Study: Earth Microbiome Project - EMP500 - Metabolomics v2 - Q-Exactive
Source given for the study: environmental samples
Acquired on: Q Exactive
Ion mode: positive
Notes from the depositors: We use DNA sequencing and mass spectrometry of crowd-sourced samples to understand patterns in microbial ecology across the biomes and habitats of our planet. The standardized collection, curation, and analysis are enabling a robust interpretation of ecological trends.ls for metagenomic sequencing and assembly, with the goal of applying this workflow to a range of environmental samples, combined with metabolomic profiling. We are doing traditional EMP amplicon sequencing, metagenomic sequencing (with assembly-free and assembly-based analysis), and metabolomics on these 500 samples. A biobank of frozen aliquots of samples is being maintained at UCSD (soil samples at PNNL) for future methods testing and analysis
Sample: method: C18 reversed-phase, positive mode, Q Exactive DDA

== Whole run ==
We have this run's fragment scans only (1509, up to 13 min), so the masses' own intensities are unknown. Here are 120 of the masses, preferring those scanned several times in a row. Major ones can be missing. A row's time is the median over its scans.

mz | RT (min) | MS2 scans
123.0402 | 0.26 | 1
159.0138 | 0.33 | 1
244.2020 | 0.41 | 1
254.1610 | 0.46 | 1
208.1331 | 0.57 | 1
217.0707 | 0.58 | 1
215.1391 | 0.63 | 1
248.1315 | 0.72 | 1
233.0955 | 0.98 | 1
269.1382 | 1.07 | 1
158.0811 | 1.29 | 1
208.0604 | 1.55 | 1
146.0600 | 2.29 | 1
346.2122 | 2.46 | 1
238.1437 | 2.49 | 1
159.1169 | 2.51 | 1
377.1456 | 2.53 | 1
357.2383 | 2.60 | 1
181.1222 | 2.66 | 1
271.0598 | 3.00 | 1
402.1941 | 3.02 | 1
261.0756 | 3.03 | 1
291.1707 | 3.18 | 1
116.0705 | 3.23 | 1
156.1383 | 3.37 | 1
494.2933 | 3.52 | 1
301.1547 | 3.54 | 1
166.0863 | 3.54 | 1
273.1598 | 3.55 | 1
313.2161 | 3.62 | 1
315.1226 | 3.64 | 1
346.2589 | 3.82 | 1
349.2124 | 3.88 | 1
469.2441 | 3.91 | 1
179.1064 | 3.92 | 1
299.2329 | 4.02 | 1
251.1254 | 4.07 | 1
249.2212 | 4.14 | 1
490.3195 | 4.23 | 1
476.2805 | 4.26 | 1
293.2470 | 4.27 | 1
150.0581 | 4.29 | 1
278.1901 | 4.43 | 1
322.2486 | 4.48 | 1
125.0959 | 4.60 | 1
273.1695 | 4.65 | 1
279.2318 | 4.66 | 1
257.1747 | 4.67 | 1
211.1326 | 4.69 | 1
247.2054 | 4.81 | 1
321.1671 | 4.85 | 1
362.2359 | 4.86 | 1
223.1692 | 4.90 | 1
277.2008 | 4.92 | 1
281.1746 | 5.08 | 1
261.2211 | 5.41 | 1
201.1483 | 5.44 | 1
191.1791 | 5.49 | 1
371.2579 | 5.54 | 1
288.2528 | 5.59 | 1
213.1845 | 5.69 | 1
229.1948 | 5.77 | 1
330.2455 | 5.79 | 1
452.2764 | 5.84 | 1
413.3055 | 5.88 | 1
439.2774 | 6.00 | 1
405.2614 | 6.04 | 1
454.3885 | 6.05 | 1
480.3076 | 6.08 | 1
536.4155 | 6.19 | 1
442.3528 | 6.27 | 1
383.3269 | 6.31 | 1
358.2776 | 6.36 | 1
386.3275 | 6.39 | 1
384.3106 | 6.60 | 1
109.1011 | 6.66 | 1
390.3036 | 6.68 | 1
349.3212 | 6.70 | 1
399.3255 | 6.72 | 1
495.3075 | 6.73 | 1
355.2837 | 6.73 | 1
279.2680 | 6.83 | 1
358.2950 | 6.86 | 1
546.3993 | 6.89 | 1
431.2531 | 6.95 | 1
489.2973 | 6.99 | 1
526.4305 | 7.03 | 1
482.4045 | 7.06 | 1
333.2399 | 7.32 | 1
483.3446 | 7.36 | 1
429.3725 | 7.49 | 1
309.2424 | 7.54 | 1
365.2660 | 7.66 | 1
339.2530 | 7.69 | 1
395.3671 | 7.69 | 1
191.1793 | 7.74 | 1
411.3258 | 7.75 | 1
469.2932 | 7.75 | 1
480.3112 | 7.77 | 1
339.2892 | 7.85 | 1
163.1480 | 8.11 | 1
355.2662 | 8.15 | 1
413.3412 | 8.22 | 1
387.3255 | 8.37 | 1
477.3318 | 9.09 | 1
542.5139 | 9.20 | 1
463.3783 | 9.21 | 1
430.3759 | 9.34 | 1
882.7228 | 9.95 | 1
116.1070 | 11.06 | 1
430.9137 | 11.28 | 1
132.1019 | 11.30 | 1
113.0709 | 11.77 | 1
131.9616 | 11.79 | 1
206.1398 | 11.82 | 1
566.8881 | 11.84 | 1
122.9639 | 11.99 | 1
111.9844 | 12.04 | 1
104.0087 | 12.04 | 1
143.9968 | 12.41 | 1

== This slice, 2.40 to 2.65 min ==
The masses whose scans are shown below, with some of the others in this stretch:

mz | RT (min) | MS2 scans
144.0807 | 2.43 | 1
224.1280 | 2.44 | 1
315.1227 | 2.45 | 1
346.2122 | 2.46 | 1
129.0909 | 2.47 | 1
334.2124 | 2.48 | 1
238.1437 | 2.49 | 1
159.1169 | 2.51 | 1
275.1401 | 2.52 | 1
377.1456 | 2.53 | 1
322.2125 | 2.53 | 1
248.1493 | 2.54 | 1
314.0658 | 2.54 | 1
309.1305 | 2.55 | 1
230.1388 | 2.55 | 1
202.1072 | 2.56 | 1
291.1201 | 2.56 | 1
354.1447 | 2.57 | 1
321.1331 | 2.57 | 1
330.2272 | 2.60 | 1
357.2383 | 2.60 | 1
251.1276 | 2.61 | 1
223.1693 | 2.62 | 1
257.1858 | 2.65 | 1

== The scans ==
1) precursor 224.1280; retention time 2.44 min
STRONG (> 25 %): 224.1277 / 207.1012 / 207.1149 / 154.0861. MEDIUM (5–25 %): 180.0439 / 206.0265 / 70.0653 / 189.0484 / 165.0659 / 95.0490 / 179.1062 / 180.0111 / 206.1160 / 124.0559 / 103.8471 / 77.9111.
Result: Ion formula C12H18NO3+; adduct and structure open. Estimated probability 0.96.
Peaks:
70.0653 C4H8N+
95.0490 C6H7O+
154.0861 C8H12NO2+ (C4H6O lost)
179.1062 C11H15O2+ (CH3NO lost)
207.1012 C12H15O3+ (NH3 lost)
224.1277 precursor

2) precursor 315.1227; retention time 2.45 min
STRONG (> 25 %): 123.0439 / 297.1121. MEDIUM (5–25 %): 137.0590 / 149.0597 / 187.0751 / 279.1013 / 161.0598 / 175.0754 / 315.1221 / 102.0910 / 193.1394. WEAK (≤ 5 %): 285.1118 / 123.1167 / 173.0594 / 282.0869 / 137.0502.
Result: C18H19O5+; most likely C18H18O5 as [M+H]+. No structure assigned. Estimated probability 0.75.
Peaks:
123.0439 C7H7O2+
137.0590 C8H9O2+
149.0597 C9H9O2+
161.0598 C10H9O2+
173.0594 C11H9O2+
175.0754 C11H11O2+
187.0751 C12H11O2+
279.1013 C18H15O3+ (2 H2O lost)
285.1118 C17H17O4+ (CH2O lost)
297.1121 C18H17O4+ (H2O lost)
315.1221 precursor

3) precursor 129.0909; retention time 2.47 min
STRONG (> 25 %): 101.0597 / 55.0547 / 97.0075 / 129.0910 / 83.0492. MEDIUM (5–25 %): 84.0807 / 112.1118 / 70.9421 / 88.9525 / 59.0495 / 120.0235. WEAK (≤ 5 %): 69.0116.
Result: Mass differences fit C2H4 to 101.0597, C2H6O to 83.0492. Low-mass fragments fit 101.0597 C5H9O2+, 84.0807 C5H10N+, 83.0492 C5H7O+, 59.0495 C3H7O+.

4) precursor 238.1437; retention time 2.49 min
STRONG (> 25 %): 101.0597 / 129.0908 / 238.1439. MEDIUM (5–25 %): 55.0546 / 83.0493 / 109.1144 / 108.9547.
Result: Ion formula C13H20NO3+; adduct and structure open. Estimated probability 0.99.
Peaks:
55.0546 C4H7+
83.0493 C5H7O+
101.0597 C5H9O2+
129.0908 C7H13O2+
238.1439 precursor

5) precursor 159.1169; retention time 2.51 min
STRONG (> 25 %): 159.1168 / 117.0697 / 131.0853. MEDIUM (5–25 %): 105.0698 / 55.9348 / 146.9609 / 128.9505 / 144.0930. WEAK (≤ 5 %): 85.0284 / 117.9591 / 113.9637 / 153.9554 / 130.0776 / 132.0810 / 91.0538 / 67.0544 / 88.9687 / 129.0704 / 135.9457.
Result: Ion formula C12H15+; adduct and structure open. Estimated probability 0.99.
Candidates for C12H16O [M+H-H2O]+, with the chance of each:
2,2,3-trimethyl-1,3-dihydroinden-1-ol, CC1c2ccccc2C(O)C1(C)C, p=0.04
4,4-dimethyl-2,3-dihydro-1H-naphthalen-1-ol, CC1(C)CCC(O)c2ccccc21, p=0.04
7-methyl-6,7,8,9-tetrahydro-5H-benzo[7]annulen-5-ol, CC1CCc2ccccc2C(O)C1, p=0.04
1,2-dimethyl-3,4-dihydro-2H-naphthalen-1-ol, CC1CCc2ccccc2C1(C)O, p=0.03
not listed, p=0.85
Peaks:
67.0544 C5H7+ (C7H8 lost)
91.0538 C7H7+ (C5H8 lost)
105.0698 C8H9+ (C4H6 lost)
117.0697 C9H9+ (C3H6 lost)
129.0704 C10H9+ (C2H6 lost)
131.0853 C10H11+ (C2H4 lost)
144.0930 C11H12+•
159.1168 precursor

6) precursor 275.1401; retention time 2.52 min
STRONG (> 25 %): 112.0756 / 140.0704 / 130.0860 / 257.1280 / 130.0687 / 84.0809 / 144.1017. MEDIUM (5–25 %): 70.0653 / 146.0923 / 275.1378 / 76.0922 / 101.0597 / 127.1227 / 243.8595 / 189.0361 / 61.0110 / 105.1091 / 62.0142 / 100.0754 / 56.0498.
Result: C15H19N2O3+; most likely C15H18N2O3 as [M+H]+. No structure assigned. Estimated probability 0.93.
Candidates for C15H18N2O3 [M+H]+, with the chance of each:
O=C(O)CCCCNCC(=O)c1c[nH]c2ccccc12 (in silico), p=0.10
not listed, p=0.90
Peaks:
56.0498 C3H6N+
70.0653 C4H8N+
84.0809 C5H10N+
100.0754 C5H10NO+
101.0597 C5H9O2+
112.0756 C6H10NO+
127.1227 C7H15N2+
130.0860 C6H12NO2+
140.0704 C7H10NO2+
144.1017 C7H14NO2+
257.1280 C15H17N2O2+ (H2O lost)
275.1378 precursor

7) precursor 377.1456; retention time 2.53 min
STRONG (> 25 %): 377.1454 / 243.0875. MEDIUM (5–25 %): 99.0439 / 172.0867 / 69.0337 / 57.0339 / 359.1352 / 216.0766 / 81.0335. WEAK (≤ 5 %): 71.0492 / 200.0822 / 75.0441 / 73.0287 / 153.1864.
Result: [M+H]+, C17H20N4O6, C(C(O)C(O)C(O)CO)n1c2nc(=O)[nH]c(=O)c-2nc2cc(C)c(C)cc21, Riboflavin [level 2]. Class: Organoheterocyclic compounds / Pteridines and derivatives.
Peaks:
57.0339 C3H5O+
69.0337 C4H5O+
71.0492 C4H7O+
73.0287 C3H5O2+
75.0441 C3H7O2+
81.0335 C5H5O+
99.0439 C5H7O2+
172.0867 C10H10N3+
200.0822 C11H10N3O+
216.0766 C11H10N3O2+
243.0875 C12H11N4O2+ (*n1c2nc(=O)[nH]c(=O)c-2nc2cc(C)c(C)cc21)
359.1352 C17H19N4O5+ (H2O lost)
377.1454 precursor

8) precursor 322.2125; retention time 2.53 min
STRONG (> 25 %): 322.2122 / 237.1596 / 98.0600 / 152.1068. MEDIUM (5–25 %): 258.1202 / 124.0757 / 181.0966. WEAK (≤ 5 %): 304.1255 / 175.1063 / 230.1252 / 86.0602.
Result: C17H28N3O3+; most likely C17H27N3O3 as [M+H]+. No structure assigned. Estimated probability 0.72.
Peaks:
98.0600 C5H8NO+
124.0757 C7H10NO+
152.1068 C9H14NO+
181.0966 C9H13N2O2+
237.1596 C13H21N2O2+ (C4H7NO lost)
322.2122 precursor

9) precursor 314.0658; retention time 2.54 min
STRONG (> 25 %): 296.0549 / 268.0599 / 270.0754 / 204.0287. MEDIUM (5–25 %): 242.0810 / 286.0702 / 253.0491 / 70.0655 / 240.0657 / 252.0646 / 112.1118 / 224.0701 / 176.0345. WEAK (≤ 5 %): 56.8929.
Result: C16H12NO6+; most likely C16H11NO6 as [M+H]+. No structure assigned. Estimated probability 0.71.
Candidates, with the chance of each:
O=C(O)C(=Cc1ccc(O)c(O)c1)NC(=O)c1ccc(O)c(O)c1 as [M+H-H2O]+, p=0.09
3,4-bis(3,4-dihydroxyphenyl)pyrrole-2,5-dione, O=C1NC(=O)C(c2ccc(O)c(O)c2)=C1c1ccc(O)c(O)c1 as [M+H]+, p=0.05
not listed, p=0.86
Peaks:
176.0345 C9H6NO3+
204.0287 C10H6NO4+
224.0701 C14H10NO2+ (C2H2O4 lost)
240.0657 C14H10NO3+ (C2H2O3 lost)
242.0810 C14H12NO3+ (C2O3 lost)
252.0646 C15H10NO3+ (CH2O3 lost)
253.0491 C15H9O4+ (CH3NO2 lost)
268.0599 C15H10NO4+ (CH2O2 lost)
270.0754 C15H12NO4+ (CO2 lost)
286.0702 C15H12NO5+ (CO lost)
296.0549 C16H10NO5+ (H2O lost)

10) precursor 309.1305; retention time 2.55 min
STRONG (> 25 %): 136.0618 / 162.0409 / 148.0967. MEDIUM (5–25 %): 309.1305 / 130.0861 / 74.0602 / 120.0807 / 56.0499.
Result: C12H17N6O4+; most likely C12H16N6O4 as [M+H]+. No structure assigned. Estimated probability 0.94.
Peaks:
56.0499 C3H6N+
74.0602 C3H8NO+
120.0807 C8H10N+
130.0861 C6H12NO2+
136.0618 C5H6N5+
148.0967 C6H14NO3+
162.0409 C6H4N5O+
309.1305 precursor

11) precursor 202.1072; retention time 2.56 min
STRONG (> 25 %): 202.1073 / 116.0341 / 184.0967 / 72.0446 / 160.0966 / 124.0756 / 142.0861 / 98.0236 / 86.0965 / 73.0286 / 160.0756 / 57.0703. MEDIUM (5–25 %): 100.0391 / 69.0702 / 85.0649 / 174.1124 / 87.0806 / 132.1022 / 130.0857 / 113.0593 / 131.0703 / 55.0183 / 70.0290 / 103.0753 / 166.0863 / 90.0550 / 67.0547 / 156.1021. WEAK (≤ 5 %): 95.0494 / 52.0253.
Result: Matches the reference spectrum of pantothenic acid. Formula C9H17NO5, ion [M+H-H2O]+, structure CC(C)(CO)C(O)C(=O)NCCC(=O)O. Isomers are not excluded. Compound class: Organic oxygen compounds / Organooxygen compounds.
Peaks:
55.0183 C3H3O+
57.0703 C4H9+
67.0547 C5H7+
69.0702 C5H9+
70.0290 C3H4NO+
72.0446 C3H6NO+
73.0286 C3H5O2+
85.0649 C5H9O+
86.0965 C5H12N+
87.0806 C5H11O+
90.0550 C3H8NO2+
95.0494 C6H7O+
98.0236 C4H4NO2+
100.0391 C4H6NO2+
103.0753 C5H11O2+ (*C(O)C(C)(C)CO)
113.0593 C6H9O2+ (C3H7NO2 lost)
116.0341 C4H6NO3+ (*C(=O)NCCC(=O)O)
124.0756 C7H10NO+ (C2H6O3 lost)
130.0857 C6H12NO2+ (C3H4O2 lost)
131.0703 C6H11O3+ (*C(=O)C(O)C(C)(C)CO)
132.1022 C6H14NO2+ (C3H2O2 lost)
142.0861 C7H12NO2+ (C2H4O2 lost)
156.1021 C8H14NO2+ (CH2O2 lost)
160.0966 C7H14NO3+ (C2H2O lost)
166.0863 C9H12NO2+ (2 H2O lost)
174.1124 C8H16NO3+ (CO lost)
184.0967 C9H14NO3+ (H2O lost)
202.1073 precursor

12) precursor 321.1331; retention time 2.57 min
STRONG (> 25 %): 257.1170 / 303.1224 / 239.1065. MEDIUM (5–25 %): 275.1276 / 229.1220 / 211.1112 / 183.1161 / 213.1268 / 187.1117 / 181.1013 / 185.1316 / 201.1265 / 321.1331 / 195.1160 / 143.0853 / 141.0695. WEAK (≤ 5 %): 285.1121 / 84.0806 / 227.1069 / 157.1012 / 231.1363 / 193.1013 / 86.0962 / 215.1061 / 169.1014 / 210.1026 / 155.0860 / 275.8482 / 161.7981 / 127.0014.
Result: C17H21O6+; most likely C17H20O6 as [M+H]+. No structure assigned. Estimated probability 0.97.
Candidates for C17H20O6 [M+H]+, with the chance of each:
CC12C(=O)OC3CC4=C(O)C(=O)CCC4C4(CCC1(O)OC4)C32, p=0.07
CCC1OC(=O)C2=C1CC1OC(=O)C3(C)C(O)C4OC4C2(C)C13, p=0.04
not listed, p=0.89
Peaks:
141.0695 C11H9+
143.0853 C11H11+
181.1013 C14H13+
183.1161 C14H15+
185.1316 C14H17+
187.1117 C13H15O+
195.1160 C15H15+
201.1265 C14H17O+
211.1112 C15H15O+
213.1268 C15H17O+
227.1069 C15H15O2+ (C2H6O4 lost)
229.1220 C15H17O2+ (C2H4O4 lost)
239.1065 C16H15O2+
257.1170 C16H17O3+ (CH2O2 + H2O lost)
275.1276 C16H19O4+ (CH2O2 lost)
285.1121 C17H17O4+ (2 H2O lost)
303.1224 C17H19O5+ (H2O lost)
321.1331 precursor

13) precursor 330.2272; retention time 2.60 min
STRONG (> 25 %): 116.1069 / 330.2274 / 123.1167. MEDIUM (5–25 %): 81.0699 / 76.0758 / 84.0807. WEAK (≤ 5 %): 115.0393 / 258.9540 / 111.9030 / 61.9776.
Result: C17H32NO5+; most likely C17H31NO5 as [M+H]+. No structure assigned. Estimated probability 0.96. Class: Fatty Acyls.
Candidates for C17H31NO5 [M+H]+, with the chance of each:
COCCN1C(C)(C)CC(OC(=O)CCCC(=O)O)CC1(C)C (in silico), p=0.09
COCCN1C(C)(C)CC(OC(=O)CCC(=O)OC)CC1(C)C (in silico), p=0.06
not listed, p=0.85
Peaks:
76.0758 C3H10NO+
81.0699 C6H9+
84.0807 C5H10N+
115.0393 C5H7O3+
116.1069 C6H14NO+
123.1167 C9H15+
330.2274 precursor

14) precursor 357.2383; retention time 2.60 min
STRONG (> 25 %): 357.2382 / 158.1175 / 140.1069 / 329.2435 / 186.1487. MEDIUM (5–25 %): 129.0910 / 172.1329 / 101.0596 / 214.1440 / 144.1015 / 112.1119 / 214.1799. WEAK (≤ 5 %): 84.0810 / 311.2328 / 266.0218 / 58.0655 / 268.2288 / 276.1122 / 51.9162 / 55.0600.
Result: Ion formula C18H33N2O5+; adduct and structure open. Estimated probability 0.93.
Peaks:
58.0655 C3H8N+
84.0810 C5H10N+
101.0596 C5H9O2+
112.1119 C7H14N+
129.0910 C7H13O2+
140.1069 C8H14NO+
144.1015 C7H14NO2+
158.1175 C8H16NO2+
172.1329 C9H18NO2+
186.1487 C10H20NO2+
214.1440 C11H20NO3+
214.1799 C12H24NO2+
311.2328 C17H31N2O3+ (CH2O2 lost)
329.2435 C17H33N2O4+ (CO lost)
357.2382 precursor

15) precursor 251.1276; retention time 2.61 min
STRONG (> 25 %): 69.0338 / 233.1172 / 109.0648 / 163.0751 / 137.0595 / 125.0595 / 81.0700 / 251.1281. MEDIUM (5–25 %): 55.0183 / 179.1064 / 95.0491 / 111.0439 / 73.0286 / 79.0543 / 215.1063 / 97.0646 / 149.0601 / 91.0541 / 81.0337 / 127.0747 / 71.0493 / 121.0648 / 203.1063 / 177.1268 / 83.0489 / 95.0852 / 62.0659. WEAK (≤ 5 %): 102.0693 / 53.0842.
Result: Ion formula C14H19O4+; adduct and structure open. Estimated probability 0.99.
Peaks:
55.0183 C3H3O+
69.0338 C4H5O+
71.0493 C4H7O+
73.0286 C3H5O2+
79.0543 C6H7+
81.0337 C5H5O+
81.0700 C6H9+
83.0489 C5H7O+
91.0541 C7H7+
95.0491 C6H7O+
95.0852 C7H11+
97.0646 C6H9O+
109.0648 C7H9O+
111.0439 C6H7O2+
121.0648 C8H9O+
125.0595 C7H9O2+
127.0747 C7H11O2+
137.0595 C8H9O2+
149.0601 C9H9O2+
163.0751 C10H11O2+ (C4H8O2 lost)
177.1268 C12H17O+ (C2H2O3 lost)
179.1064 C11H15O2+ (C3H4O2 lost)
203.1063 C13H15O2+ (CH4O2 lost)
215.1063 C14H15O2+ (2 H2O lost)
233.1172 C14H17O3+ (H2O lost)
251.1281 precursor

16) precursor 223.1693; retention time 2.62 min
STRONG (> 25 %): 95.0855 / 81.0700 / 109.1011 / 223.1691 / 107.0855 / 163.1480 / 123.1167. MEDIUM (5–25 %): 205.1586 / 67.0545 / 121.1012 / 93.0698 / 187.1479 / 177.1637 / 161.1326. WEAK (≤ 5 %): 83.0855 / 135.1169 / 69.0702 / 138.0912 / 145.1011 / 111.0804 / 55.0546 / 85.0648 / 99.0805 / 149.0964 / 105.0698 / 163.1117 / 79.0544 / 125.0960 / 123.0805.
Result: Ion formula C14H23O2+; adduct and structure open. Estimated probability 1.00.
Peaks:
67.0545 C5H7+
69.0702 C5H9+
81.0700 C6H9+
83.0855 C6H11+
93.0698 C7H9+
95.0855 C7H11+
107.0855 C8H11+
109.1011 C8H13+
123.1167 C9H15+
135.1169 C10H15+ (C4H8O2 lost)
161.1326 C12H17+ (C2H6O2 lost)
163.1480 C12H19+ (C2H4O2 lost)
177.1637 C13H21+ (CH2O2 lost)
187.1479 C14H19+ (2 H2O lost)
205.1586 C14H21O+ (H2O lost)
223.1691 precursor

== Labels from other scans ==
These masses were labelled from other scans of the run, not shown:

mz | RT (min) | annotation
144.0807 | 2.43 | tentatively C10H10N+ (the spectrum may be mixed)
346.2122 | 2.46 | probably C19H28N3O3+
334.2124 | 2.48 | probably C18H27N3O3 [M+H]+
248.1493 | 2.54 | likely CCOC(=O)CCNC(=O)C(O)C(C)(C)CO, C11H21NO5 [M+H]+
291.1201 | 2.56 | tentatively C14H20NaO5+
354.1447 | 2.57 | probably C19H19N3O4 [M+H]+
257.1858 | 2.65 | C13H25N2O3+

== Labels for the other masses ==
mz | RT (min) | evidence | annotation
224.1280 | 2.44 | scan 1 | C12H18NO3+
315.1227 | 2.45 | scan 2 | probably C18H18O5 [M+H]+
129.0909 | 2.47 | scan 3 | unlabelled
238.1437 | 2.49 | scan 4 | C13H20NO3+
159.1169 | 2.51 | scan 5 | C12H15+
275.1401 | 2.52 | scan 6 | probably C15H18N2O3 [M+H]+
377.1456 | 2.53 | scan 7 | putatively Riboflavin, C17H20N4O6 [M+H]+
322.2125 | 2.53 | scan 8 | probably C17H27N3O3 [M+H]+
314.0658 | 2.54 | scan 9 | probably C16H11NO6 [M+H]+
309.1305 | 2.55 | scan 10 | probably C12H16N6O4 [M+H]+
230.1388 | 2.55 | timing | probably [M+H-H2O]+ of the molecule that gives 248.1493 (likely CCOC(=O)CCNC(=O)C(O)C(C)(C)CO)
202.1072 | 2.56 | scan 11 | putatively pantothenic acid, C9H17NO5 [M+H-H2O]+
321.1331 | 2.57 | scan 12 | probably C17H20O6 [M+H]+
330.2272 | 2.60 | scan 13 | probably C17H31NO5 [M+H]+
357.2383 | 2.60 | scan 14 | C18H33N2O5+
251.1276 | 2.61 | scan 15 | C14H19O4+
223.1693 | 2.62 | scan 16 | C14H23O2+

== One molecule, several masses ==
- At 2.54 min, 2 masses probably come from one molecule, likely CCOC(=O)CCNC(=O)C(O)C(C)(C)CO (C11H21NO5): 248.1493 [M+H]+ and 230.1388 [M+H-H2O]+.